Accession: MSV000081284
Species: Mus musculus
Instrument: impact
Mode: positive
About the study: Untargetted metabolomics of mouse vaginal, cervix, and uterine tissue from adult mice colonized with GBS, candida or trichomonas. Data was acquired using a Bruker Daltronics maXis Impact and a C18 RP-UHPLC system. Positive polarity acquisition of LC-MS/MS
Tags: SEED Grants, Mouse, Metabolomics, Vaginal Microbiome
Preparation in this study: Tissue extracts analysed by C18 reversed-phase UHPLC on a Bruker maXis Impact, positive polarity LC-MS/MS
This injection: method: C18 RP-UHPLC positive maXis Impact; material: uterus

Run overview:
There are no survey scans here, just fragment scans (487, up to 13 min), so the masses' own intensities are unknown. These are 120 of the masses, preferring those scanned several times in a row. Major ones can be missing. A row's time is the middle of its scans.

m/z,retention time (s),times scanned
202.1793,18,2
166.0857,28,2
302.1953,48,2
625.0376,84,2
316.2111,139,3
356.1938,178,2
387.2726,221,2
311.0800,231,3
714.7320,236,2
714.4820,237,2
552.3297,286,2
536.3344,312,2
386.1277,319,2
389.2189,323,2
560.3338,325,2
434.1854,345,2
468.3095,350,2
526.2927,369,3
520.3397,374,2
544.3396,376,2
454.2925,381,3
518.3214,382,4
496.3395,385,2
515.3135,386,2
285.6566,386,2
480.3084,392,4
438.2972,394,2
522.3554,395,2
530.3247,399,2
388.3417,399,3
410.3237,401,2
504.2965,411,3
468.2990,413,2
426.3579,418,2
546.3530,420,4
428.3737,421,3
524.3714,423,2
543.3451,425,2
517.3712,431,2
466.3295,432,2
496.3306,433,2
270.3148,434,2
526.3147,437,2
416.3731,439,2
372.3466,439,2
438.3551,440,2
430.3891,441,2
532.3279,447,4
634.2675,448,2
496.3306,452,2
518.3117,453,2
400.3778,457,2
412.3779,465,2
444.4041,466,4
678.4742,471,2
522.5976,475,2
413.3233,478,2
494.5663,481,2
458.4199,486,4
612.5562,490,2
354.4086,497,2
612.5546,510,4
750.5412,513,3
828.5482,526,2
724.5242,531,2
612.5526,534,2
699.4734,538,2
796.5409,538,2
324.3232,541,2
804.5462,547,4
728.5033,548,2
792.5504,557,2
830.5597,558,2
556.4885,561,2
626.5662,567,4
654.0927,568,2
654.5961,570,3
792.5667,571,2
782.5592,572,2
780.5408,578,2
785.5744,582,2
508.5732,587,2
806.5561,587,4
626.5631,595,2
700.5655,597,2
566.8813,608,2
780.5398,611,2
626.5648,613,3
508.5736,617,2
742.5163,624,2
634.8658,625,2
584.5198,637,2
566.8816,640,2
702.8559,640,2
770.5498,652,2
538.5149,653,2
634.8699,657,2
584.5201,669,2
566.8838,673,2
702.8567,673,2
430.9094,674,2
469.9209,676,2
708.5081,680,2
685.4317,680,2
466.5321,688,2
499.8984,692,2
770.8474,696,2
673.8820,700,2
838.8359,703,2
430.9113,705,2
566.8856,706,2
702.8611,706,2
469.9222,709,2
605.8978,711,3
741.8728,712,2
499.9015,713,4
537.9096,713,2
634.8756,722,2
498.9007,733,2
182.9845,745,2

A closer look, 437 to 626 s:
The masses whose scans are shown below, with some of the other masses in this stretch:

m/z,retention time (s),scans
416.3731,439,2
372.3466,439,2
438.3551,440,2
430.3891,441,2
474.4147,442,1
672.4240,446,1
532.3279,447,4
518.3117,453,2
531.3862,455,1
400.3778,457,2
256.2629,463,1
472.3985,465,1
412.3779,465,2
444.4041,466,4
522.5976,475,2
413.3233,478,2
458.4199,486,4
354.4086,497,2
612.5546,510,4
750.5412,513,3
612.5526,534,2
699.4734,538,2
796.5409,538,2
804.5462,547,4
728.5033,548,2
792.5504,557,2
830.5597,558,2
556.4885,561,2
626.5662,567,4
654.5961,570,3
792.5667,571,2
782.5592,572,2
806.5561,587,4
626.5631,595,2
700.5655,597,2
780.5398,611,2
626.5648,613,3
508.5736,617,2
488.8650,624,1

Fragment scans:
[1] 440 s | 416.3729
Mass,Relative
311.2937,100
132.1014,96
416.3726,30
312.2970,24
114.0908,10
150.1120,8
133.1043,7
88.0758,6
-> [M+H]+ of C24H49NO4; a weak lead is CCCCCCCCCCCCCCCCCC(=O)OCCN(CCO)CCO or something close to it. Class: Fatty Acyls.
Annotated peaks:
  88.0758 = C4H10NO+
  114.0908 = C6H12NO+
  132.1014 = C6H14NO2+
  150.1120 = C6H16NO3+
  311.2937 = C20H39O2+
  416.3726 = C24H50NO4+ precursor

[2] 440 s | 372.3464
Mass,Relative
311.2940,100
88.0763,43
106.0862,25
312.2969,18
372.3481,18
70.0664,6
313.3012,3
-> [M+H]+ of C22H45NO3; a weak lead is N,N-bis(2-hydroxyethyl)octadecanamide, CCCCCCCCCCCCCCCCCC(=O)N(CCO)CCO or something close to it. Class: Fatty Acyls.
Ranked candidates for C22H45NO3 [M+H]+:
  N,N-bis(2-hydroxyethyl)octadecanamide, CCCCCCCCCCCCCCCCCC(=O)N(CCO)CCO, p=0.35
  2-(2-hydroxyethylamino)ethyl octadecanoate, CCCCCCCCCCCCCCCCCC(=O)OCCNCCO, p=0.04
  none of these, p=0.61
Annotated peaks:
  88.0763 = C4H10NO+
  106.0862 = C4H12NO2+
  311.2940 = C20H39O2+ (loss of C2H7NO)
  372.3481 = C22H46NO3+ precursor

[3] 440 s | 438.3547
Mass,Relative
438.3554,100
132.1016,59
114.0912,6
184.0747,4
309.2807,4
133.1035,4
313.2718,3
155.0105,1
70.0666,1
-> Elutes with scan 1, and the two masses fit one molecule, C24H49NO4, as [M+H]+ there and [M+Na]+ here. [M+Na]+ of C24H49NO4; a weak lead is CCCCCCCCCCCCCCCCCC(=O)OCCN(CCO)CCO or something close to it.
Annotated peaks:
  114.0912 = C6H12NO+
  132.1016 = C6H14NO2+
  313.2718 = C19H37O3+
  438.3554 = C24H49NNaO4+ precursor

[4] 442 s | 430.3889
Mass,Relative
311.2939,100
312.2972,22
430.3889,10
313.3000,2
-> [M]+ of C25H52NO4; a weak lead is bis(2-hydroxyethyl)-methyl-(2-octadecanoyloxyethyl)azanium, CCCCCCCCCCCCCCCCCC(=O)OCC[N+](C)(CCO)CCO or something close to it.
Annotated peaks:
  311.2939 = C20H39O2+
  430.3889 = C25H52NO4+ precursor

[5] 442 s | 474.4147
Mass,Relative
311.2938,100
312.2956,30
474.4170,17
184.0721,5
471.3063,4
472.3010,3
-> Best ion formula, uncertain: C27H56NO5+.
Annotated peaks:
  311.2938 = C20H39O2+
  474.4170 = C27H56NO5+ precursor

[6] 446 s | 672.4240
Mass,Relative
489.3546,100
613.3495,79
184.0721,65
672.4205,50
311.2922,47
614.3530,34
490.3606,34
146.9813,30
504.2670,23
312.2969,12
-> Best ion formula, uncertain: C33H64NNaO9P+.
Annotated peaks:
  146.9813 = C2H5NaO4P+
  504.2670 = C22H44NNaO8P+
  672.4205 = C33H64NNaO9P+ precursor

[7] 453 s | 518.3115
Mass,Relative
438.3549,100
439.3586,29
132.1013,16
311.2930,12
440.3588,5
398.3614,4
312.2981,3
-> C24H49NNaO7S+; most likely C24H49NO7S as [M+Na]+. No structure assigned.
Ranked candidates for C24H49NO7S [M+Na]+:
  CCCCCCCCCCCCCCCCCC(=O)OCCN(CCO)CCOS(=O)(=O)O (in silico), p=0.21
  none of these, p=0.79
Annotated peaks:
  132.1013 = C6H14NO2+
  311.2930 = C20H39O2+
  438.3549 = C24H49NNaO4+ (loss of SO3)

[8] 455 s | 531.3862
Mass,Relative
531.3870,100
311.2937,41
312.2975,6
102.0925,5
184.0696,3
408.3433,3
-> C27H56NaO8+; most likely C27H56O8 as [M+Na]+. No structure assigned. Class: Organooxygen compounds. This ion alone may not settle the call.
Annotated peaks:
  311.2937 = C20H39O2+
  531.3870 = C27H56NaO8+ precursor

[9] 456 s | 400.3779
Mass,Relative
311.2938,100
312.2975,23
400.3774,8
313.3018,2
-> Best ion formula, uncertain: C24H50NO3+.
Ranked candidates for C24H50NO3 [M]+:
  2-hydroxyethyl-dimethyl-(2-octadecanoyloxyethyl)azanium, CCCCCCCCCCCCCCCCCC(=O)OCC[N+](C)(C)CCO, p=0.45
  none of these, p=0.55
Annotated peaks:
  311.2938 = C20H39O2+ (loss of C4H11NO)
  400.3774 = C24H50NO3+ precursor

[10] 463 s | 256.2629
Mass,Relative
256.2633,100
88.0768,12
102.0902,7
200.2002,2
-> C16H34NO+; most likely C16H33NO as [M+H]+. No structure assigned.

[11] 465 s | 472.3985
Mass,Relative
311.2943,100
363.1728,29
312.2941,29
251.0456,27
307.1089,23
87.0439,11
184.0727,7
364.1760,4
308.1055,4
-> [M+NH4]+ of C27H50O5; a weak lead is 2-[2-(2-prop-2-ynoxyethoxy)ethoxy]ethyl octadecanoate, C#CCOCCOCCOCCOC(=O)CCCCCCCCCCCCCCCCC or something close to it.
Annotated peaks:
  87.0439 = C4H7O2+
  311.2943 = C20H39O2+

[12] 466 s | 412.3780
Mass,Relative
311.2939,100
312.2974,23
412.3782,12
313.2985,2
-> Best ion formula, uncertain: C25H50NO3+.
Ranked candidates for C25H50NO3 [M]+:
  2-(4-methylmorpholin-4-ium-4-yl)ethyl octadecanoate, CCCCCCCCCCCCCCCCCC(=O)OCC[N+]1(C)CCOCC1, p=0.24
  none of these, p=0.76
Annotated peaks:
  311.2939 = C20H39O2+
  412.3782 = C25H50NO3+ precursor

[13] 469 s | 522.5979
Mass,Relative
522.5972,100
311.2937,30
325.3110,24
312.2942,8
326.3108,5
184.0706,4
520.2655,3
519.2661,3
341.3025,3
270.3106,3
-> Best ion formula, uncertain: C36H76N+. This scan alone may not settle the call.

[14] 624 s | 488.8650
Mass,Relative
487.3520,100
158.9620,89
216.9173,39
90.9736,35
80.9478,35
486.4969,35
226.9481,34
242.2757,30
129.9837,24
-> Likely inorganic or metal-containing ion.

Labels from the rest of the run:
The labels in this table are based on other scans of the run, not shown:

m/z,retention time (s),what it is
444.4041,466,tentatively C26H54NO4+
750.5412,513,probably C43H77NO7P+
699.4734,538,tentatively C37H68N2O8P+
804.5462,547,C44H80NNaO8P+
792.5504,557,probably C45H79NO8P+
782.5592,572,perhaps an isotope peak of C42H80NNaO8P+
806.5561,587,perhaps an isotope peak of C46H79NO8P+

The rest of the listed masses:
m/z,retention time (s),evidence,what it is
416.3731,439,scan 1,"tentatively CCCCCCCCCCCCCCCCCC(=O)OCCN(CCO)CCO or an isomer, C24H49NO4 [M+H]+, usually a lab contaminant"
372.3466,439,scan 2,"tentatively N,N-bis(2-hydroxyethyl)octadecanamide or an isomer, C22H45NO3 [M+H]+, usually a lab contaminant"
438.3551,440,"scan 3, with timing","probably [M+Na]+ of the molecule that gives 416.3731 (tentatively CCCCCCCCCCCCCCCCCC(=O)OCCN(CCO)CCO or an isomer), usually a lab contaminant"
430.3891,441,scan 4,"tentatively bis(2-hydroxyethyl)-methyl-(2-octadecanoyloxyethyl)azanium or an isomer, C25H52NO4 [M]+, usually a lab contaminant"
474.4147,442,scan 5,tentatively C27H56NO5+
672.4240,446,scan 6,tentatively C33H64NNaO9P+
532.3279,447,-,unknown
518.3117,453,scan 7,probably C24H49NO7S [M+Na]+
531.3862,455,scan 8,probably C27H56O8 [M+Na]+
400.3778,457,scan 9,tentatively C24H50NO3+
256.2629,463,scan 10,probably C16H33NO [M+H]+
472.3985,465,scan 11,"tentatively 2-[2-(2-prop-2-ynoxyethoxy)ethoxy]ethyl octadecanoate or an isomer, C27H50O5 [M+NH4]+, usually a lab contaminant"
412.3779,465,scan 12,tentatively C25H50NO3+
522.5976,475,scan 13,tentatively C36H76N+
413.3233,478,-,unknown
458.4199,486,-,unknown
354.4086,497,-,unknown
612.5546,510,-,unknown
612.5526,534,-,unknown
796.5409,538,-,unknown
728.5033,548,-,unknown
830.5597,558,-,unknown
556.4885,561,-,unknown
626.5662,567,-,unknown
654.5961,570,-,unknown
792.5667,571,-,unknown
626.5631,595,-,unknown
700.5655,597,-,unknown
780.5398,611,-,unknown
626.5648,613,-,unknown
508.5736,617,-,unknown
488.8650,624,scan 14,probably an inorganic or metal-containing ion

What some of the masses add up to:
- At 439 s, 2 masses probably come from one molecule, tentatively CCCCCCCCCCCCCCCCCC(=O)OCCN(CCO)CCO or an isomer (C24H49NO4), usually a lab contaminant: 416.3731 [M+H]+ and 438.3551 [M+Na]+.